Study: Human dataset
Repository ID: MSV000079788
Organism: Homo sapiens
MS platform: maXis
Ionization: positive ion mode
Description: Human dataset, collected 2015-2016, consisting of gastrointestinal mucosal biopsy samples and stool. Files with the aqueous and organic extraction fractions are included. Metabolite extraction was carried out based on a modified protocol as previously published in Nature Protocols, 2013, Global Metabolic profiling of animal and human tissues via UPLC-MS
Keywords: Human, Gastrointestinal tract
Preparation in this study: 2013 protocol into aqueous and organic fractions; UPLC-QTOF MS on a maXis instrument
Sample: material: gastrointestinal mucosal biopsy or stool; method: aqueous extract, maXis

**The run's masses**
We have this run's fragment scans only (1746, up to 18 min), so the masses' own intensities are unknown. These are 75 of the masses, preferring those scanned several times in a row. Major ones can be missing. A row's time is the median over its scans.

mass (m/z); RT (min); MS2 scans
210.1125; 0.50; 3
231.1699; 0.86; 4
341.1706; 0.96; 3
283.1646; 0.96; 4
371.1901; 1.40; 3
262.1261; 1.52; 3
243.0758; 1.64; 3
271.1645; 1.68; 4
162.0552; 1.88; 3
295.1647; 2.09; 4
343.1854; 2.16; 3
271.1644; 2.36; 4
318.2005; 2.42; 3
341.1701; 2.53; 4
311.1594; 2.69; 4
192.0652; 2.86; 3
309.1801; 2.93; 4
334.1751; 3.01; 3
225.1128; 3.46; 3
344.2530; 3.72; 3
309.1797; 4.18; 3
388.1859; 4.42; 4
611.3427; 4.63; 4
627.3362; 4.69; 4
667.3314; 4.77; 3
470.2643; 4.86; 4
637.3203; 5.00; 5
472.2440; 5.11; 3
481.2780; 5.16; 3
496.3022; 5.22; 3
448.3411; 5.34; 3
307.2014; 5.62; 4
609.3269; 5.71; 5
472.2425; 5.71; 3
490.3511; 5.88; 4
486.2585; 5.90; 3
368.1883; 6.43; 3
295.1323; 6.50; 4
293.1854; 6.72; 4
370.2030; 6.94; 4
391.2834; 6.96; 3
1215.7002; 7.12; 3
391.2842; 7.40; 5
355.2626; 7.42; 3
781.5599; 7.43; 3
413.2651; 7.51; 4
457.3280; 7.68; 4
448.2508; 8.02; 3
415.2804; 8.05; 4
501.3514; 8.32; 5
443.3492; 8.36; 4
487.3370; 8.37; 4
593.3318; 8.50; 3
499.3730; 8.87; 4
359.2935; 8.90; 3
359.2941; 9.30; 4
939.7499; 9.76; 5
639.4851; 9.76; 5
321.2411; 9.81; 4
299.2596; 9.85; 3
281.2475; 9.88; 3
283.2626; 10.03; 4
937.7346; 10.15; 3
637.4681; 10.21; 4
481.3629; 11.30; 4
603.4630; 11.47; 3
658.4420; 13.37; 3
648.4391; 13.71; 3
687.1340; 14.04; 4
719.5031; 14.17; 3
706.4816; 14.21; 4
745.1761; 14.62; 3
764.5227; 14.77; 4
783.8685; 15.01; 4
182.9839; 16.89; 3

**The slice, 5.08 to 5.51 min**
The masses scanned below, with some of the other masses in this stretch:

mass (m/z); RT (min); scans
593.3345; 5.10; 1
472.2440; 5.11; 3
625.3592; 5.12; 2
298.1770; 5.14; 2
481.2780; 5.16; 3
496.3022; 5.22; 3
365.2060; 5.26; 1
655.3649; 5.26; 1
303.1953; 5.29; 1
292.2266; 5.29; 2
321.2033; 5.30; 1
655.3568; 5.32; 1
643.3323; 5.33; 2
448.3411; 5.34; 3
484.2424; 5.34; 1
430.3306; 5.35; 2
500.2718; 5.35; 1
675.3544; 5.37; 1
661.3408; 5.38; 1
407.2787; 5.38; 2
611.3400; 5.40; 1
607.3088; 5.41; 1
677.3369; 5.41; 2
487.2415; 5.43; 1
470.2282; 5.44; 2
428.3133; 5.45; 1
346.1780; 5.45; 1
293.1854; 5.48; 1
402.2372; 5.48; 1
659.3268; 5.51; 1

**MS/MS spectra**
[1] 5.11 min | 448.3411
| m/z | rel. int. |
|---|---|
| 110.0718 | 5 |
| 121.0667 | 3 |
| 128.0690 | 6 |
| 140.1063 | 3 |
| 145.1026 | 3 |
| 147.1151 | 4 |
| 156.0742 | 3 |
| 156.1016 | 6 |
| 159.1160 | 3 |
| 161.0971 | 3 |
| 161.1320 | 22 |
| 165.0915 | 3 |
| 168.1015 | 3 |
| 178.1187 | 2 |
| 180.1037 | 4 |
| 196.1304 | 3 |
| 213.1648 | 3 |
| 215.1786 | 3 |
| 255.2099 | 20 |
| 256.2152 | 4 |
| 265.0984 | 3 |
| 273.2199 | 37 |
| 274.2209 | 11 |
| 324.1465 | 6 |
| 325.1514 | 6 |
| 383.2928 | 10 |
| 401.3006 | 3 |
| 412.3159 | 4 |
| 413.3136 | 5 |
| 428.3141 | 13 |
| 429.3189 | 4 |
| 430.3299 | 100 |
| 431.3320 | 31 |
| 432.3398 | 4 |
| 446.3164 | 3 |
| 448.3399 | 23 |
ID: Composition C27H46NO4+; not identified further. Estimated probability 1.00.
Annotated peaks: m/z 156.1016 C8H14NO2+; m/z 161.1320 C12H17+; m/z 255.2099 C19H27+; m/z 273.2199 C19H29O+; m/z 383.2928 C26H39O2+; m/z 430.3299 C27H44NO3+ (H2O lost); m/z 448.3399 C27H46NO4+ (precursor)

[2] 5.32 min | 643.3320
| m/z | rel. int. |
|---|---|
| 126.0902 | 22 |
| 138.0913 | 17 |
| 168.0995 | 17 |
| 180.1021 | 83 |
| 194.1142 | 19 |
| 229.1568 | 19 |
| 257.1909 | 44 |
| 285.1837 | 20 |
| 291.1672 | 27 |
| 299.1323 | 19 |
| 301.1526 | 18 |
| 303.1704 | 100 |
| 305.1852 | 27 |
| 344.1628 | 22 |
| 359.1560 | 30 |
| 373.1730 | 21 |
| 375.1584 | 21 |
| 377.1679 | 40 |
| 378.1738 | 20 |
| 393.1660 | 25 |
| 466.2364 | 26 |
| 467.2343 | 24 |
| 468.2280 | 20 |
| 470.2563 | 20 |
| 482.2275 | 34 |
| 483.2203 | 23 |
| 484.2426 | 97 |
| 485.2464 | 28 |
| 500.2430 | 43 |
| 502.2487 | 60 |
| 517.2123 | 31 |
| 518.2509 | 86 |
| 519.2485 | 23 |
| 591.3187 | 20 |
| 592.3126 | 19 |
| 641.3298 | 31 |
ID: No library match. No formula scored well. Small ions: 138.0913 C8H12NO+.

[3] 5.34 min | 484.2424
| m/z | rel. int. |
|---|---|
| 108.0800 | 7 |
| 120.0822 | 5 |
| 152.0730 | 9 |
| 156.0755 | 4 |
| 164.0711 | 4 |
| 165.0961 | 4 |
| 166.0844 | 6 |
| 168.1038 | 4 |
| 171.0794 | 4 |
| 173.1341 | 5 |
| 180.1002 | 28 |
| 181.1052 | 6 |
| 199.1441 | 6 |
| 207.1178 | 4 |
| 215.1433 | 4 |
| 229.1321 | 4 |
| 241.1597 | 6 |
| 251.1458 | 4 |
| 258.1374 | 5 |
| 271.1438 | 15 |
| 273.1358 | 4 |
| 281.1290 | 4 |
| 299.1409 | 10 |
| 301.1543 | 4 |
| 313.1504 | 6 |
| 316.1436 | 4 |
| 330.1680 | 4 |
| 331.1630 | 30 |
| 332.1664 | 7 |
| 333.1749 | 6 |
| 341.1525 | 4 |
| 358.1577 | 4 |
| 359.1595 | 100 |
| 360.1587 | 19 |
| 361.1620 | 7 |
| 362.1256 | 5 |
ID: Ion C26H34N3O6+, likely [M+H]+ of C26H33N3O6; structure open. A better scan would help confirm this. Estimated probability 0.88.
Annotated peaks: m/z 108.0800 C7H10N+; m/z 199.1441 C10H19N2O2+; m/z 215.1433 C15H19O+; m/z 271.1438 C16H19N2O2+; m/z 281.1290 C17H17N2O2+; m/z 301.1543 C17H21N2O3+; m/z 341.1525 C24H21O2+; m/z 359.1595 C19H23N2O5+; m/z 360.1587 C23H22NO3+

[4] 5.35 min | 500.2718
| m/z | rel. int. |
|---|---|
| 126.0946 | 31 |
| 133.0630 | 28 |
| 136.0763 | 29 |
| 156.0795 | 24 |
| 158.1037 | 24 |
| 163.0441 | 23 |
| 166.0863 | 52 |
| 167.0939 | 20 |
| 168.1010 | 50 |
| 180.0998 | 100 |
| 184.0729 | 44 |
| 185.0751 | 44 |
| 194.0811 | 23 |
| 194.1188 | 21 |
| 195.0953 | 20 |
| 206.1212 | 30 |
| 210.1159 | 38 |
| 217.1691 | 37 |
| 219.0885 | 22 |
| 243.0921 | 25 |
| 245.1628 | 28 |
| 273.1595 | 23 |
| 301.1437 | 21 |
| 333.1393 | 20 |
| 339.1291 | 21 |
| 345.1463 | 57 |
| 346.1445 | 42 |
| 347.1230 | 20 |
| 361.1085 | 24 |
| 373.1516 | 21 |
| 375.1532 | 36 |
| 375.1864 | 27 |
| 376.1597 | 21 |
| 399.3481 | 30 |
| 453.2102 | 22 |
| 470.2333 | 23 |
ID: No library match. No formula scored well.

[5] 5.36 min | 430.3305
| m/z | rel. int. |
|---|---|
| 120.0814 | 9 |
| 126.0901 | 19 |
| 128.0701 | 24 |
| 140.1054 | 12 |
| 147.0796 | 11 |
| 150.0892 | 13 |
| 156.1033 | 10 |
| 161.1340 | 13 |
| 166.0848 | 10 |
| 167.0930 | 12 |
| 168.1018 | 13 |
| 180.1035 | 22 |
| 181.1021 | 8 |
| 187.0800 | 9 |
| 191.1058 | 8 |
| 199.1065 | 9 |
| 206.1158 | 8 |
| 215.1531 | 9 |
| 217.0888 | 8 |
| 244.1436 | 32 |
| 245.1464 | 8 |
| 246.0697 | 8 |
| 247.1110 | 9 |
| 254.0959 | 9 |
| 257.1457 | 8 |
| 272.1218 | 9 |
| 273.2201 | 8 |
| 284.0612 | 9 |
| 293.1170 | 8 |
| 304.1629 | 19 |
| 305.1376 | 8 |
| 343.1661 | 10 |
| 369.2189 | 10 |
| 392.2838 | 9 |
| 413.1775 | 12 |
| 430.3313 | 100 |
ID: Tentative composition C27H44NO3+.

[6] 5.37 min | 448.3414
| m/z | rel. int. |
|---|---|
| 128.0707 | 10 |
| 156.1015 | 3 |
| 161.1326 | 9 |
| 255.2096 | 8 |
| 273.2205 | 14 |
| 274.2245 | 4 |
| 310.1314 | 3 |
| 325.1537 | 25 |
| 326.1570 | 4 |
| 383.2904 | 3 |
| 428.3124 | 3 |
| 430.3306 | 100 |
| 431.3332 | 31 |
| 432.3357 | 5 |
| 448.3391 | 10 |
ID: Composition C27H46NO4+; not identified further. Estimated probability 1.00.
Annotated peaks: m/z 128.0707 C6H10NO2+; m/z 161.1326 C12H17+; m/z 255.2096 C19H27+; m/z 273.2205 C19H29O+; m/z 430.3306 C27H44NO3+ (H2O lost); m/z 448.3391 C27H46NO4+ (precursor)

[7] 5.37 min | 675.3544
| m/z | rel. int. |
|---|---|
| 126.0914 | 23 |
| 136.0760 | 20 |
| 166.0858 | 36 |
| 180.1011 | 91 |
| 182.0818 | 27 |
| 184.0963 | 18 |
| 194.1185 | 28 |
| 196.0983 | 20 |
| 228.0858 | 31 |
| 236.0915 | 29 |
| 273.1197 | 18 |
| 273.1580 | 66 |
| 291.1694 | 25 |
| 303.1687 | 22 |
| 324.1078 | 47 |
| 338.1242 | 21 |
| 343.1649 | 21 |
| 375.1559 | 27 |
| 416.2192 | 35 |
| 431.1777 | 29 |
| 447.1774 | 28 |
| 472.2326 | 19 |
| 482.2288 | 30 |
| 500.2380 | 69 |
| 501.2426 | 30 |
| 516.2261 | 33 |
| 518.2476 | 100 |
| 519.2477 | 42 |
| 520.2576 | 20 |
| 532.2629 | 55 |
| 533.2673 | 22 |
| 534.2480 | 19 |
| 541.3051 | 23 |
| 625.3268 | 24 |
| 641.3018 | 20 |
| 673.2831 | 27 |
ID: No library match. No formula scored well. Small ions: 136.0760 C8H10NO+, 126.0914 C7H12NO+. Commonly read as 136.0760 (tyrosine immonium), though other structures fit.

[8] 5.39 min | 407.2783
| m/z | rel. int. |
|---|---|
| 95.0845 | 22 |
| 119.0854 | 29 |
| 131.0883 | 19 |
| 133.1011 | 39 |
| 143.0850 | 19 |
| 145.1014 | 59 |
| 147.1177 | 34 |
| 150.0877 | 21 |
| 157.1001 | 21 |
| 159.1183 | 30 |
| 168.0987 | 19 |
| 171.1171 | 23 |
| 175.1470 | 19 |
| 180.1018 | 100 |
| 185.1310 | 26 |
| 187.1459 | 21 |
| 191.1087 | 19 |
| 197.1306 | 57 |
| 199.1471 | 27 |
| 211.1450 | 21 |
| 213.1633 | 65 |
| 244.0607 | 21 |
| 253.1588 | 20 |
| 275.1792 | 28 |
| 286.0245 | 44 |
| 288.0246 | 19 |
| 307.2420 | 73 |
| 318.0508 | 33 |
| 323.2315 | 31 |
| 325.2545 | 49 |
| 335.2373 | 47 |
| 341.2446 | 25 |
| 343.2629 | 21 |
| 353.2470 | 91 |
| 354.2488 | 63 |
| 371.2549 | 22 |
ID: Composition C24H39O5+; not identified further.

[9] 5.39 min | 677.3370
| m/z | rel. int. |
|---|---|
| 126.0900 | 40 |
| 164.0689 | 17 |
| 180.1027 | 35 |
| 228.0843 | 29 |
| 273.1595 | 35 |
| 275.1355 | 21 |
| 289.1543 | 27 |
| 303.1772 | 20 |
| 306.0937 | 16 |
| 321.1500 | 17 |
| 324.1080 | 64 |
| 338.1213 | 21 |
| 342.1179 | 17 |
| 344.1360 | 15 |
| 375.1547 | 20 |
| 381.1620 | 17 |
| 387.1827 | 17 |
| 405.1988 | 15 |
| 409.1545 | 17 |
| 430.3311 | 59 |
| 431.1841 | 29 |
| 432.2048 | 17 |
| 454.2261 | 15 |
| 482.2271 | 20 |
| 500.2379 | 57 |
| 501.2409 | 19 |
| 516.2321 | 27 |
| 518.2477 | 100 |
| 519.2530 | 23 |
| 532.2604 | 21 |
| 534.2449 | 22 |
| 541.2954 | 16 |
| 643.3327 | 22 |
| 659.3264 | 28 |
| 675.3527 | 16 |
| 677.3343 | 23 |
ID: Best formula C32H43F3N8O5 as [M+H]+; not identified further.
Annotated peaks: m/z 324.1080 C16H14N5O3+; m/z 659.3264 C32H42F3N8O4+ (H2O lost); m/z 677.3343 C32H44F3N8O5+ (precursor)

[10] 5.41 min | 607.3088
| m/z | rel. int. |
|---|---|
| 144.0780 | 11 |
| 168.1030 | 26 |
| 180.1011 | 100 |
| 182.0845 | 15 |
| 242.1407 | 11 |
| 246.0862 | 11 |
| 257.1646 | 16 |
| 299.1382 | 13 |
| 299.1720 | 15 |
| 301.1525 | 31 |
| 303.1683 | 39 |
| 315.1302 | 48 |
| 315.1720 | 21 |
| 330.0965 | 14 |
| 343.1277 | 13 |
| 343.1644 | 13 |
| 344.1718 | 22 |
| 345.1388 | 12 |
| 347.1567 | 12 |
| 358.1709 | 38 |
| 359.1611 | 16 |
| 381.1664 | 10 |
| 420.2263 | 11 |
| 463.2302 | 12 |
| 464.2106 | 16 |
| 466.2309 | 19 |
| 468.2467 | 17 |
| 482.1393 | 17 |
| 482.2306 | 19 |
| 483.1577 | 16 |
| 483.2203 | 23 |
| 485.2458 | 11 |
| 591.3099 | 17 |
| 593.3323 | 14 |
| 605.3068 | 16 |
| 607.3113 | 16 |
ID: Tentative composition C33H43N4O7+. A better scan would help confirm this. Estimated probability 0.72.
Annotated peaks: m/z 180.1011 C10H14NO2+; m/z 182.0845 C12H10N2+•; m/z 242.1407 C15H18N2O+•; m/z 246.0862 C12H12N3O3+; m/z 257.1646 C16H21N2O+; m/z 299.1382 C17H19N2O3+; m/z 299.1720 C13H23N4O4+; m/z 301.1525 C14H23NO6+•; m/z 315.1302 C12H19N4O6+; m/z 315.1720 C21H21N3+•; m/z 330.0965 C17H16NO6+; m/z 343.1277 C18H19N2O5+; m/z 343.1644 C19H23N2O4+; m/z 344.1718 C19H24N2O4+•; m/z 345.1388 C13H21N4O7+; m/z 347.1567 C13H23N4O7+; m/z 359.1611 C19H23N2O5+; m/z 381.1664 C18H25N2O7+; m/z 420.2263 C25H30N3O3+; m/z 463.2302 C23H33N3O7+•; m/z 464.2106 C30H28N2O3+•; m/z 482.2306 C31H32NO4+

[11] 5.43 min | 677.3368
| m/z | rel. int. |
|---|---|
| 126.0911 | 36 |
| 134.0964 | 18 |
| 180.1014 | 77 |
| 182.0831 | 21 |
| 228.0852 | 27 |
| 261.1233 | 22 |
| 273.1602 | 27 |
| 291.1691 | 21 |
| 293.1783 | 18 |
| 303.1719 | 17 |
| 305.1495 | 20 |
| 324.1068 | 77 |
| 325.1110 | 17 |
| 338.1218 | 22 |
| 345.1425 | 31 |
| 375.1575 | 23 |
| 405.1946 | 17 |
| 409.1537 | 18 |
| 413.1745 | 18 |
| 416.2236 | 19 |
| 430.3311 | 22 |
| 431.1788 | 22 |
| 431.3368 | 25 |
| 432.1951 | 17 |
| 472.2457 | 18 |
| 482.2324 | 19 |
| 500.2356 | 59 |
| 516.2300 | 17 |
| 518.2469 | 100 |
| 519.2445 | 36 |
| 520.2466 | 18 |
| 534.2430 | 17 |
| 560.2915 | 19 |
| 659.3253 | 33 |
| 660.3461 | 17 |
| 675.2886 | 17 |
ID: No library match. Tentative formulas, best first: C33H49N4O11+ 0.15. Small ions: 134.0964 C9H12N+, 126.0911 C7H12NO+.

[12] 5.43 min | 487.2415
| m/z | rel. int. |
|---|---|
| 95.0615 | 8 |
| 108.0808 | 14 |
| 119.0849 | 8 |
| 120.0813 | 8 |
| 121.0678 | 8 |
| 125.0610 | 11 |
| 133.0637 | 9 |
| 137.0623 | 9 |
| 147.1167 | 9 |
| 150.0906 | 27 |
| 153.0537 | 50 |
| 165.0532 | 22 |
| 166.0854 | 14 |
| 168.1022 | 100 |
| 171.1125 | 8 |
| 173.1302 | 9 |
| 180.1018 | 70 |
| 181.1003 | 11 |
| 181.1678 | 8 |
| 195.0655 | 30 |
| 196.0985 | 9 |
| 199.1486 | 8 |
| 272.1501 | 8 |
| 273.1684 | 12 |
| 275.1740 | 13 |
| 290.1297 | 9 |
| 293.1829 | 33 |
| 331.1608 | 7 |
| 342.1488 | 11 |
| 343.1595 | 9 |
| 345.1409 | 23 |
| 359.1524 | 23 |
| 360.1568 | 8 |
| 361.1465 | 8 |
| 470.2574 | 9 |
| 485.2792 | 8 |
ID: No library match. No formula scored well. Small ions: 171.1125 C8H15N2O2+, 168.1022 C9H14NO2+, 147.1167 C11H15+, 120.0813 C8H10N+, 119.0849 C9H11+, 108.0808 C7H10N+.

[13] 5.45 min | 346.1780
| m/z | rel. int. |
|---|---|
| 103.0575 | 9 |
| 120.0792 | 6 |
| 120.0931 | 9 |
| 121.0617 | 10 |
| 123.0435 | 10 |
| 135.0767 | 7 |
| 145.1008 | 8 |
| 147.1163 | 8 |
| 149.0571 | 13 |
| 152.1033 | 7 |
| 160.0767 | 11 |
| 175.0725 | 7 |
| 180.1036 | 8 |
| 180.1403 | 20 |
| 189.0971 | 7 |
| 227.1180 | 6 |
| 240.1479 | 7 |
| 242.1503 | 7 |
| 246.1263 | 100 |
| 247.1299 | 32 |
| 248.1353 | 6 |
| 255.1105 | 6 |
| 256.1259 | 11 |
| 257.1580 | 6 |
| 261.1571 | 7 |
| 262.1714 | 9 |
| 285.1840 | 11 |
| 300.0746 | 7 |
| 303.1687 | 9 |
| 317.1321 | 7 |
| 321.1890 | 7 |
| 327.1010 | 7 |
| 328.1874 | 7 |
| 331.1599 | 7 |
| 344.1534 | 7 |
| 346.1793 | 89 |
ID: Tentative composition C23H24NO2+. A better scan would help confirm this.

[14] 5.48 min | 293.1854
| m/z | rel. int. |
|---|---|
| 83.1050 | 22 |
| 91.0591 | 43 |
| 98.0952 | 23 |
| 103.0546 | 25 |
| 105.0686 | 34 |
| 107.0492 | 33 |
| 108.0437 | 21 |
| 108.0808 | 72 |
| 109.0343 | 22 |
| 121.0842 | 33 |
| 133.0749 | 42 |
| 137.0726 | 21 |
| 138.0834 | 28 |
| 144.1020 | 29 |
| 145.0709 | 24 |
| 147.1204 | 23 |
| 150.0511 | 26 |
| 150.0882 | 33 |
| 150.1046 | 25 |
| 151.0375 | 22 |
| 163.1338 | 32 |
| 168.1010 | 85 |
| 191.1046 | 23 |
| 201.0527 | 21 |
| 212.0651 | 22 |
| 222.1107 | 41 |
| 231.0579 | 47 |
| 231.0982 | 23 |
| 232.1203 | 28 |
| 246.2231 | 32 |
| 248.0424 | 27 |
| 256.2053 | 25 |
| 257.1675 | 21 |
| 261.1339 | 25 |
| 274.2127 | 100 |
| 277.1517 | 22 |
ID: Tentative composition C16H25N2O3+. May be an in-source fragment.

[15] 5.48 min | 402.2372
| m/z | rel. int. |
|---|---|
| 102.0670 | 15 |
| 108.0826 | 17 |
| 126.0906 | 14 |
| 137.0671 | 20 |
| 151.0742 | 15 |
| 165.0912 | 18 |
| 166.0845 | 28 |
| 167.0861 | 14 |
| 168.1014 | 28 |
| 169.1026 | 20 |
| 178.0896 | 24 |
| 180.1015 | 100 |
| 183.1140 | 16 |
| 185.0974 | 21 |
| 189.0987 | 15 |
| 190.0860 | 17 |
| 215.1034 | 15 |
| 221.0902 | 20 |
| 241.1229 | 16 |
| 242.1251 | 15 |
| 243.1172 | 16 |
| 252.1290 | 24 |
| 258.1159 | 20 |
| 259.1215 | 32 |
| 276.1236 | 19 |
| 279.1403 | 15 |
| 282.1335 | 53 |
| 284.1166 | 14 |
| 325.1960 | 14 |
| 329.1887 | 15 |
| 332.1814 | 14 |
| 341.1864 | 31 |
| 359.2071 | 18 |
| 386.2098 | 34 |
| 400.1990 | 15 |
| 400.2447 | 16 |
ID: Tentative composition C22H32N3O4+.

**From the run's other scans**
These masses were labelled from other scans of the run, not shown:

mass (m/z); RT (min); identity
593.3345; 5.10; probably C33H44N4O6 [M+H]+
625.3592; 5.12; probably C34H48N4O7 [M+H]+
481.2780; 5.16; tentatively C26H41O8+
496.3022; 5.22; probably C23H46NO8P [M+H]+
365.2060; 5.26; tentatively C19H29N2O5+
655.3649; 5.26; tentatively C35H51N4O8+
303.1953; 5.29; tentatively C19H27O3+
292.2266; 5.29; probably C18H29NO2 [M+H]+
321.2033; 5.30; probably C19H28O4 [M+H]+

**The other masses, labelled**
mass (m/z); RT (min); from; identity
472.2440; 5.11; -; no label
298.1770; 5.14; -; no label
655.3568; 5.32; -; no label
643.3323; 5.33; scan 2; no label
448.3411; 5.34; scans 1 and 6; C27H46NO4+
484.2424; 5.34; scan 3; probably C26H33N3O6 [M+H]+
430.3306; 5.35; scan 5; tentatively C27H44NO3+
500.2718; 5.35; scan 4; no label
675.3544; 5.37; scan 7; no label
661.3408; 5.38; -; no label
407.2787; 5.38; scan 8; probably C24H39O5+
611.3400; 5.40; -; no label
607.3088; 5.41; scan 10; tentatively C33H43N4O7+
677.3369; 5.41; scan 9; probably C32H43F3N8O5 [M+H]+
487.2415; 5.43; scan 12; no label
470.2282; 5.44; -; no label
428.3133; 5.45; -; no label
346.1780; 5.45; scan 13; tentatively C23H24NO2+
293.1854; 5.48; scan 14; tentatively C16H25N2O3+
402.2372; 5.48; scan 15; tentatively C22H32N3O4+
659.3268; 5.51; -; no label